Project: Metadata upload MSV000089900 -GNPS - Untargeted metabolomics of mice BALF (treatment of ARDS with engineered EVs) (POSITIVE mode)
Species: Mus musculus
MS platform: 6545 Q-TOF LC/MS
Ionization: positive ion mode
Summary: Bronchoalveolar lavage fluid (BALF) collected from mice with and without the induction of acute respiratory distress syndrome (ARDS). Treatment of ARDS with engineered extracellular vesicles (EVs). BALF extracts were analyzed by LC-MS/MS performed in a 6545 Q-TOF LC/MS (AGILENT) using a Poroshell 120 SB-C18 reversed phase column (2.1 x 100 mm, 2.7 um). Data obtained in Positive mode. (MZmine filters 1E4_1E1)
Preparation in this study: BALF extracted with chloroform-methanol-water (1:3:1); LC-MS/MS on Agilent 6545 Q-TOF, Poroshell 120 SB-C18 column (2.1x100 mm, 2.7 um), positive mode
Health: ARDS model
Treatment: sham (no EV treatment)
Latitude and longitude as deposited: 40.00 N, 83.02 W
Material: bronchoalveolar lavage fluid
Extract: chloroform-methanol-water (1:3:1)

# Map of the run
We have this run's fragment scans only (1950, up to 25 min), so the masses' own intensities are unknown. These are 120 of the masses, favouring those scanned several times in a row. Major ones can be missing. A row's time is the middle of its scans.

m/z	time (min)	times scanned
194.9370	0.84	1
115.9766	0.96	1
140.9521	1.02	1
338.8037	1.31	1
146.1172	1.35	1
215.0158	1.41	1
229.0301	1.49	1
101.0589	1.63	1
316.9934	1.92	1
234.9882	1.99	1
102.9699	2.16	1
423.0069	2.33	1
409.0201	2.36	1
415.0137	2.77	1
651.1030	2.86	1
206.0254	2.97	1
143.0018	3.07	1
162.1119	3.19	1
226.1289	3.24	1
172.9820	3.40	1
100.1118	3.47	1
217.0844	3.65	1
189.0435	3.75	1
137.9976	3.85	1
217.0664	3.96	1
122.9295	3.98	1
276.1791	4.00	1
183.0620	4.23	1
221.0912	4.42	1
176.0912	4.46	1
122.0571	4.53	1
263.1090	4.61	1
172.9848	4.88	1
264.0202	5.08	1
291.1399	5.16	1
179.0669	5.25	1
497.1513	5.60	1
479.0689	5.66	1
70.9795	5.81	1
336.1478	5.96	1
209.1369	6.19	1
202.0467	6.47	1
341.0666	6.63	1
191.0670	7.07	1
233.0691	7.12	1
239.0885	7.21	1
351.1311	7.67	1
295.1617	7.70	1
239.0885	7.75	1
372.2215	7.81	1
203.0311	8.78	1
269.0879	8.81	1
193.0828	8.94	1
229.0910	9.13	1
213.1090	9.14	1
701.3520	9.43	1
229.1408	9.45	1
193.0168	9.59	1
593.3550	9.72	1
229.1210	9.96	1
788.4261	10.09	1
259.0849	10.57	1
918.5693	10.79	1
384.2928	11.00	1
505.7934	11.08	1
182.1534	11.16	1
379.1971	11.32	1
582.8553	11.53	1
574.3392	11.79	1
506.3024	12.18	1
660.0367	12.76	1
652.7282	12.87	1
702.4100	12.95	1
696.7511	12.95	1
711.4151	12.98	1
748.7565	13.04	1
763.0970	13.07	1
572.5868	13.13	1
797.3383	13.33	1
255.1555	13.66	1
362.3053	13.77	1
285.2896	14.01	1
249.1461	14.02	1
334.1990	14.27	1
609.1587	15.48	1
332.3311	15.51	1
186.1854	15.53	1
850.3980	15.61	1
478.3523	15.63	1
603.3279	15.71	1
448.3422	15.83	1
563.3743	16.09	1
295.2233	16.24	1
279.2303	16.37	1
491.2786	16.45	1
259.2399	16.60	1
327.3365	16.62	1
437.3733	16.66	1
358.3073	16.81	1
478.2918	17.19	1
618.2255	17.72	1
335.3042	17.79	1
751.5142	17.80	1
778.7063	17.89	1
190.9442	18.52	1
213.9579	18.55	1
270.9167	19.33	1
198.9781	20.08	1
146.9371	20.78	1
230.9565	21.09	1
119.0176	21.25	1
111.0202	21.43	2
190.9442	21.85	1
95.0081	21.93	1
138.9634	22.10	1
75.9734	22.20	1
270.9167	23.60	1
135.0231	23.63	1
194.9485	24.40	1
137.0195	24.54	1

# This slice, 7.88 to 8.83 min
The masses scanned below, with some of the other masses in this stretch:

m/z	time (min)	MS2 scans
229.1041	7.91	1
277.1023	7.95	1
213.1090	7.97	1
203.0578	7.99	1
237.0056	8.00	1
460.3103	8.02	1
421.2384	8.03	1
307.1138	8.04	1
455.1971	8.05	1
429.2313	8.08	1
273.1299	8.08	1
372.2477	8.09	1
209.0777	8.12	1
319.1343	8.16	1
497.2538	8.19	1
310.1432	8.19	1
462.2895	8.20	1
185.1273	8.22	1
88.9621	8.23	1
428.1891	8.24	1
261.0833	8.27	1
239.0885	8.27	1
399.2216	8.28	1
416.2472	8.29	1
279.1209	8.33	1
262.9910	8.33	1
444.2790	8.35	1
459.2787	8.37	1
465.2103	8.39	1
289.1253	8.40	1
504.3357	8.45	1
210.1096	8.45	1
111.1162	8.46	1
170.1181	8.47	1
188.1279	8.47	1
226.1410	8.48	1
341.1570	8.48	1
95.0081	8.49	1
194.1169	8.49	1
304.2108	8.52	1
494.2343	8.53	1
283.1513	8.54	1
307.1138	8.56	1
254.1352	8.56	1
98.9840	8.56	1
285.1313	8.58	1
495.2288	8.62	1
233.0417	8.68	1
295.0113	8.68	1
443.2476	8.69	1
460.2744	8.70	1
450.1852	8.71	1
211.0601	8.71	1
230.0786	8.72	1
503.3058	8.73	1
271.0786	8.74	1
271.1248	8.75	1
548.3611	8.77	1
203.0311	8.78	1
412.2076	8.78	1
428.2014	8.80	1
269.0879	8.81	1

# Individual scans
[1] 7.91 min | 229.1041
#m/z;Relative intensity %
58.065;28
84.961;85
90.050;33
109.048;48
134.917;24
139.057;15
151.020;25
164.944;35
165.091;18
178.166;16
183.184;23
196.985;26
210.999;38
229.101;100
No confident formula. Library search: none.

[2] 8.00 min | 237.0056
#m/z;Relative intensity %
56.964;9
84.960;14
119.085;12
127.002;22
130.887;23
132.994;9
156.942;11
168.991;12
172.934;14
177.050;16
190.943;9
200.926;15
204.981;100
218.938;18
No confident formula. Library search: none.

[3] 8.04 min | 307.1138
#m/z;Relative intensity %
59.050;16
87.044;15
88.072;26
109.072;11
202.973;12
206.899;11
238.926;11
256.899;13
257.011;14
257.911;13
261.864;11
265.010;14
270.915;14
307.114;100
No confident formula. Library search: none.

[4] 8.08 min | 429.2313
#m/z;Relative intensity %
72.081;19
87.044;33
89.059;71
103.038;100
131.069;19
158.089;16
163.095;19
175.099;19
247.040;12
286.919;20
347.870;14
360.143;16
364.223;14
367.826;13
Ion formula probably C18H37O11+. Estimated probability 0.53.
Peak formulas, by exact mass:
m/z 87.044 C4H7O2+
m/z 89.059 C4H9O2+
m/z 103.038 C4H7O3+
m/z 131.069 C6H11O3+

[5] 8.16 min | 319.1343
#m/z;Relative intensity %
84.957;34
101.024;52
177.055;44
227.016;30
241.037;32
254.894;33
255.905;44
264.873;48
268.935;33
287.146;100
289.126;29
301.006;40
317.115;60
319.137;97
No confident formula. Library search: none.

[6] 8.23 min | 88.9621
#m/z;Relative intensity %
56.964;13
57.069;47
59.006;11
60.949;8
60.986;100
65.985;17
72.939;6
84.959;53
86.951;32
Likely inorganic or metal-containing ion. Estimated probability 0.80.

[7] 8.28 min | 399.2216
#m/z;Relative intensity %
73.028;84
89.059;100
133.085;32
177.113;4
Likely formula C17H34O10 ([M+H]+, ion C17H35O10+). Estimated probability 0.92.
Candidates for C17H34O10 [M+H]+, with the chance of each:
O=COCCOCCOCCOCCOCCOCCOCCOCCO (in silico), p=17%
O=C(O)CCOCCOCCOCCOCCOCCOCCOCCO, p=15%
something else, p=68%
Peak formulas, by exact mass:
m/z 73.028 C3H5O2+
m/z 89.059 C4H9O2+
m/z 133.085 C6H13O3+
m/z 177.113 C8H17O4+

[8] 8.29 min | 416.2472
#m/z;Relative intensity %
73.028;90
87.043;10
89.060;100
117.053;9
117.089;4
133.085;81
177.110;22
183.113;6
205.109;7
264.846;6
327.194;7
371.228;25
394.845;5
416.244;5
Appears at about the same time as scan 7, and the two masses fit one molecule, C17H34O10, as [M+H]+ there and [M+NH4]+ here. That would make the ion C17H38NO10+.
Candidates for C17H34O10 [M+NH4]+, with the chance of each:
O=COCCOCCOCCOCCOCCOCCOCCOCCO (in silico), p=20%
something else, p=80%
Peak formulas, by exact mass:
m/z 73.028 C3H5O2+
m/z 87.043 C4H7O2+
m/z 89.060 C4H9O2+
m/z 133.085 C6H13O3+
m/z 177.110 C8H17O4+
m/z 371.228 C16H35O9+ (loss of CH3NO)
m/z 416.244 C17H38NO10+ (precursor)

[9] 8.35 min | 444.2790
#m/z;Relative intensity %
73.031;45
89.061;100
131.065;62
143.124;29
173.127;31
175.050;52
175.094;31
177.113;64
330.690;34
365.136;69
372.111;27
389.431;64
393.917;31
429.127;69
No confident formula. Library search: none.

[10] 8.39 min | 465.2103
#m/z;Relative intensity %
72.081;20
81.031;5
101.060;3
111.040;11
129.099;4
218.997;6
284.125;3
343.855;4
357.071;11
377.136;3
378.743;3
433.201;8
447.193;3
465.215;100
No confident formula. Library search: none.

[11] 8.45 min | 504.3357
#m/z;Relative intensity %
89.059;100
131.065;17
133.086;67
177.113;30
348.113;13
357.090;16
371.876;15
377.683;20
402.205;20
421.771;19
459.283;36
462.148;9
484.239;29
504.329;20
Ion formula probably C22H50NO11+. The call may need more than this one scan. Estimated probability 0.52.
Peak formulas, by exact mass:
m/z 89.059 C4H9O2+
m/z 133.086 C6H13O3+
m/z 177.113 C11H15NO+•

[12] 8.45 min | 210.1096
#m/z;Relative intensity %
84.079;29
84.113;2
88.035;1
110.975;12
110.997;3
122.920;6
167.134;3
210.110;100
Ion formula C9H17NNaO3+; adduct and structure open. This ion alone may not settle the call.

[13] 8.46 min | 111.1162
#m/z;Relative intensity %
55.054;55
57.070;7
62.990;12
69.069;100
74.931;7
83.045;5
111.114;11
Ion formula C8H15+; adduct and structure open. Estimated probability 1.00.
Peak formulas, by exact mass:
m/z 55.054 C4H7+ (loss of C4H8)
m/z 57.070 C4H9+ (loss of C4H6)
m/z 69.069 C5H9+ (loss of C3H6)

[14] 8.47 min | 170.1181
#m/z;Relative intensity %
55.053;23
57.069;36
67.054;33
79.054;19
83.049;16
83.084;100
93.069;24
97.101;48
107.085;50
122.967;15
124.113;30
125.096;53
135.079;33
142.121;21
Ion formula C9H16NO2+; adduct and structure open. Estimated probability 1.00.
Candidates for C9H17NO3 [M+H-H2O]+, with the chance of each:
9-amino-9-oxononanoic acid, NC(=O)CCCCCCCC(=O)O, p=10%
something else, p=90%
Peak formulas, by exact mass:
m/z 55.053 C4H7+ (loss of C5H9NO2)
m/z 57.069 C4H9+ (loss of C5H7NO2)
m/z 67.054 C5H7+ (loss of C4H9NO2)
m/z 79.054 C6H7+ (loss of C3H9NO2)
m/z 83.049 C5H7O+ (loss of C4H9NO)
m/z 83.084 C6H11+ (loss of C3H5NO2)
m/z 93.069 C7H9+ (loss of C2H7NO2)
m/z 97.101 C7H13+ (loss of C2H3NO2)
m/z 107.085 C8H11+ (loss of CH5NO2)
m/z 125.096 C8H13O+ (loss of CH3NO)
m/z 135.079 C9H11O+ (loss of H2O + NH3)
m/z 142.121 C8H16NO+ (loss of CO)

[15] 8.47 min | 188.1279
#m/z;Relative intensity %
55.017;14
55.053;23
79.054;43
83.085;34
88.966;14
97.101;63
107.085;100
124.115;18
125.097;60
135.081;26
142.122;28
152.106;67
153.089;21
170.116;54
Likely formula C9H17NO3 ([M+H]+, ion C9H18NO3+). Estimated probability 0.94. Class: Fatty Acyls.
Candidates for C9H17NO3 [M+H]+, with the chance of each:
9-amino-9-oxononanoic acid, NC(=O)CCCCCCCC(=O)O, p=52%
8-amino-7-oxononanoic acid, CC(N)C(=O)CCCCCC(=O)O, p=7%
8-amino-2-methyl-8-oxooctanoic acid, CC(CCCCCC(N)=O)C(=O)O, p=5%
something else, p=36%
Peak formulas, by exact mass:
m/z 55.017 C3H3O+ (loss of C6H15NO2)
m/z 79.054 C6H7+
m/z 83.085 C6H11+ (loss of C3H7NO3)
m/z 97.101 C7H13+ (loss of C2H5NO3)
m/z 107.085 C8H11+
m/z 125.097 C8H13O+ (loss of CH5NO2)
m/z 135.081 C9H11O+ (loss of 2 H2O + NH3)
m/z 142.122 C8H16NO+ (loss of CH2O2)
m/z 152.106 C9H14NO+ (loss of 2 H2O)
m/z 170.116 C9H16NO2+ (loss of H2O)

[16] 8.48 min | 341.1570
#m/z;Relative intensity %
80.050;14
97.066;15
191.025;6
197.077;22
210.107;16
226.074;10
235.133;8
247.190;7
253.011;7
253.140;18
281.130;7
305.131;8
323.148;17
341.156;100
Ranked ion formulas (unconfirmed): C11H26N4O6P+ 0.13. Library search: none.

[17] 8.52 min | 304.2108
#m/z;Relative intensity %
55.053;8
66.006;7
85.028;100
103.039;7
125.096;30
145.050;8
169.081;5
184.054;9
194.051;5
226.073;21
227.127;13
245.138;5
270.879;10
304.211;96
Ranked ion formulas (unconfirmed): C15H30NO5+ 0.52. If C15H30NO5+: assigned product ions: 245.138 C12H21O5+, 227.127 C12H19O4+, 125.096 C8H13O+, 103.039 C4H7O3+, 85.028 C4H5O2+, 55.053 C4H7+. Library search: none.

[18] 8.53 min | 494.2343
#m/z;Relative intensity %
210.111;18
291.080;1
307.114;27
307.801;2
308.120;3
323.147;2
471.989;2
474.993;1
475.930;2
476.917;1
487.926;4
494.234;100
Ranked ion formulas (unconfirmed): C29H36NO4S+ 0.15. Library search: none.

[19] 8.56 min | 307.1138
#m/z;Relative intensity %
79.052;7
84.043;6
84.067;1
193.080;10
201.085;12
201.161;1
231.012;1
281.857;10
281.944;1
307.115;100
Ion formula probably C14H20NaO6+. This ion alone may not settle the call.

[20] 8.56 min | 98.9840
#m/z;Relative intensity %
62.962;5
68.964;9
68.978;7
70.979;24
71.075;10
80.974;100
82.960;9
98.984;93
Likely inorganic or metal-containing ion. Estimated probability 0.80.

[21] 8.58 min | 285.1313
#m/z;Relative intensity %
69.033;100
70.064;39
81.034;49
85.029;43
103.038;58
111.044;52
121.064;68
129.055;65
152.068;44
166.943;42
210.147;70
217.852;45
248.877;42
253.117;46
No confident formula. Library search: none.

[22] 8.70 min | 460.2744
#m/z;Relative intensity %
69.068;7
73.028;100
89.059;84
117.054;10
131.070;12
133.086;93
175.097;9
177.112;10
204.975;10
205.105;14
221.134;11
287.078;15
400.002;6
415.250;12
Likely formula C19H38O11 ([M+NH4]+, ion C19H42NO11+). Estimated probability 0.93. Class: Carboxylic acids and derivatives.
Candidates for C19H38O11 [M+NH4]+, with the chance of each:
O=COCCOCCOCCOCCOCCOCCOCCOCCOCCO (in silico), p=21%
something else, p=79%
Peak formulas, by exact mass:
m/z 73.028 C3H5O2+
m/z 89.059 C4H9O2+
m/z 117.054 C5H9O3+
m/z 131.070 C6H11O3+
m/z 133.086 C6H13O3+
m/z 175.097 C8H15O4+
m/z 177.112 C8H17O4+
m/z 205.105 C9H17O5+
m/z 415.250 C18H39O10+ (loss of CH3NO)

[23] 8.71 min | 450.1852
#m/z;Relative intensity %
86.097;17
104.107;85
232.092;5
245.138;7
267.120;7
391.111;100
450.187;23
A weak lead: LPC 9:1;O2, C17H34NO9P, [M+Na]+. Estimated probability 0.52.
Peak formulas, by exact mass:
m/z 86.097 C5H12N+
m/z 104.107 C5H14NO+
m/z 245.138 C12H21O5+
m/z 391.111 C14H25NaO9P+ (loss of C3H9N)
m/z 450.187 C17H34NNaO9P+ (precursor)

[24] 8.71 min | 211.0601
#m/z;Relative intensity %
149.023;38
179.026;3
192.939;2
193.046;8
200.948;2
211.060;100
Likely formula C10H10O5 ([M+H]+, ion C10H11O5+). This scan alone may not settle the call. Estimated probability 0.77.
Candidates for C10H10O5 [M+H]+, with the chance of each:
4-[(2-hydroxyethoxy)carbonyl]benzoic acid, O=C(O)c1ccc(C(=O)OCCO)cc1, p=11%
something else, p=89%
Peak formulas, by exact mass:
m/z 149.023 C8H5O3+ (loss of C2H6O2)
m/z 211.060 C10H11O5+ (precursor)

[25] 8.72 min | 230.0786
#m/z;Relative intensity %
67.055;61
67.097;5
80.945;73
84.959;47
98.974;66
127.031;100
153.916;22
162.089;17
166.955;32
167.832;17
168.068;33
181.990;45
Ion formula probably C11H13NNaO3+. This ion alone may not settle the call. Much of the strong signal is not assigned to this ion.

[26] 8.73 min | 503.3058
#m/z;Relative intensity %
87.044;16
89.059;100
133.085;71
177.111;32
[M+H]+ of undecaethylene glycol (C22H46O12); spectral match. OCCOCCOCCOCCOCCOCCOCCOCCOCCOCCOCCO. Compound class: Organic oxygen compounds > Organooxygen compounds.
Peak formulas, by exact mass:
m/z 87.044 C4H7O2+
m/z 89.059 C4H9O2+ (piece *CCOCCO)
m/z 133.085 C6H13O3+ (piece *CCOCCOCCO)
m/z 177.111 C8H17O4+ (piece *CCOCCOCCOCCO)

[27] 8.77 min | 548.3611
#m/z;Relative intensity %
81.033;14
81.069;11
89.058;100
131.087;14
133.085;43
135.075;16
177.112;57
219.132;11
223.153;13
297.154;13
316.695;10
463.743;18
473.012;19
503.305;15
Ion formula probably C24H54NO12+. The call may need more than this one scan. Estimated probability 0.58.
Peak formulas, by exact mass:
m/z 81.033 C5H5O+
m/z 81.069 C6H9+
m/z 89.058 C4H9O2+
m/z 133.085 C6H13O3+
m/z 177.112 C8H17O4+
m/z 223.153 C10H23O5+
m/z 297.154 C12H25O8+
m/z 503.305 C22H47O12+ (loss of C2H7N)

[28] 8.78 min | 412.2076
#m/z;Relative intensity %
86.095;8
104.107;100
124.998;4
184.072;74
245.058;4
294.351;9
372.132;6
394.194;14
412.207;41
Ranked ion formulas (unconfirmed): C19H30N3O7+ 0.36. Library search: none.

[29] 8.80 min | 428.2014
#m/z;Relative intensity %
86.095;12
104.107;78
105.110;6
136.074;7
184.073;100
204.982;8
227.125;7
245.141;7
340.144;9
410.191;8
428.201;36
Likely the lipid LPC 9:1;O2 (C17H34NO9P, [M+H]+). Estimated probability 0.74.
Peak formulas, by exact mass:
m/z 104.107 C5H14NO+
m/z 184.073 C5H15NO4P+
m/z 227.125 C12H19O4+
m/z 410.191 C17H33NO8P+ (loss of H2O)
m/z 428.201 C17H35NO9P+ (precursor)

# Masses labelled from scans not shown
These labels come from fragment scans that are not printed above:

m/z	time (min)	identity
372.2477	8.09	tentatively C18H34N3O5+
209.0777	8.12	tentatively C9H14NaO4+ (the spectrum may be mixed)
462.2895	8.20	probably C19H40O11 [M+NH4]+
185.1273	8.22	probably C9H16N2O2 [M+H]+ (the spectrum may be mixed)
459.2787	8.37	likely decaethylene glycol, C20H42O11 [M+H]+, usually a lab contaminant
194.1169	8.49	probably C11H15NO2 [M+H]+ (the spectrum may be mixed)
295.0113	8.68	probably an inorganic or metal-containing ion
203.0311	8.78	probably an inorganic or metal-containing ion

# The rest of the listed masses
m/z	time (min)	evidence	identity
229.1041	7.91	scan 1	not assigned
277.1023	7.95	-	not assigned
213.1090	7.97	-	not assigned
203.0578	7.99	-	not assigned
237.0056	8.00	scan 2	not assigned
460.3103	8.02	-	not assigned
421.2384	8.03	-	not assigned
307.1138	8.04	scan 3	not assigned
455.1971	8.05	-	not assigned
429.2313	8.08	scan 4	tentatively C18H37O11+
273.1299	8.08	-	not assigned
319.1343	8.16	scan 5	not assigned
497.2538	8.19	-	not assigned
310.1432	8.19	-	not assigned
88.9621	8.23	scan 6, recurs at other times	probably an inorganic or metal-containing ion (perhaps background, or a peak's tail)
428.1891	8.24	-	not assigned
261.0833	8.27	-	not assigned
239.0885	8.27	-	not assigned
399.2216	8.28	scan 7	probably C17H34O10 [M+H]+, in a PEG-type series, so probably a contaminant
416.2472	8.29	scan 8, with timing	probably [M+NH4]+ of the molecule that gives 399.2216 (C17H34O10), in a PEG-type series, so probably a contaminant
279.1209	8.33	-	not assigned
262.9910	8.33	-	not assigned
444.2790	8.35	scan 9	not assigned
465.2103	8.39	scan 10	not assigned
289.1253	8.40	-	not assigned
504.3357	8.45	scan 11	tentatively C22H50NO11+
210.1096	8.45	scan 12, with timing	probably [M+Na]+ of the molecule that gives 188.1279 (C9H17NO3)
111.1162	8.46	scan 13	C8H15+
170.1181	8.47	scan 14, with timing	probably [M+H-H2O]+ of the molecule that gives 188.1279 (C9H17NO3)
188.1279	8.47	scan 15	probably C9H17NO3 [M+H]+
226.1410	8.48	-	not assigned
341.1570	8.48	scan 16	not assigned
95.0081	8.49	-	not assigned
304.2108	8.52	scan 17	not assigned
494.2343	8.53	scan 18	not assigned
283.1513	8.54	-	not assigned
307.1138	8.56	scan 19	tentatively C14H20NaO6+
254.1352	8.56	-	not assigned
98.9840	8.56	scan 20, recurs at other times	probably an inorganic or metal-containing ion (perhaps background, or a peak's tail)
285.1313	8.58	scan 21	not assigned
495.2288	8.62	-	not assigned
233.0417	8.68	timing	probably [M+Na]+ of the molecule that gives 211.0601 (C10H10O5)
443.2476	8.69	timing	probably [M+H]+ of the molecule that gives 460.2744 (C19H38O11), in a PEG-type series, so probably a contaminant
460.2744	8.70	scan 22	probably C19H38O11 [M+NH4]+, in a PEG-type series, so probably a contaminant
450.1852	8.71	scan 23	tentatively LPC 9:1;O2, C17H34NO9P [M+Na]+
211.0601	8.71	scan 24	probably C10H10O5 [M+H]+
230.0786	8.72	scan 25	tentatively C11H13NNaO3+ (the spectrum may be mixed)
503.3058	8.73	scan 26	putatively undecaethylene glycol, C22H46O12 [M+H]+, usually a lab contaminant
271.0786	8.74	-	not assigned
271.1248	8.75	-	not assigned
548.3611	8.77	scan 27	tentatively C24H54NO12+
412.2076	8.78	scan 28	not assigned
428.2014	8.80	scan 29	likely LPC 9:1;O2, C17H34NO9P [M+H]+
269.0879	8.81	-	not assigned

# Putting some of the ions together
- At 8.28 min, 2 masses probably come from one molecule, C17H34O10, in a PEG-type series, so probably a contaminant: 399.2216 [M+H]+ and 416.2472 [M+NH4]+.
- At 8.47 min, 3 masses probably come from one molecule, C9H17NO3: 188.1279 [M+H]+, 210.1096 [M+Na]+ and 170.1181 [M+H-H2O]+.
- At 8.70 min, 2 masses probably come from one molecule, C19H38O11, in a PEG-type series, so probably a contaminant: 460.2744 [M+NH4]+ and 443.2476 [M+H]+.
- At 8.71 min, 2 masses probably come from one molecule, C10H10O5: 211.0601 [M+H]+ and 233.0417 [M+Na]+.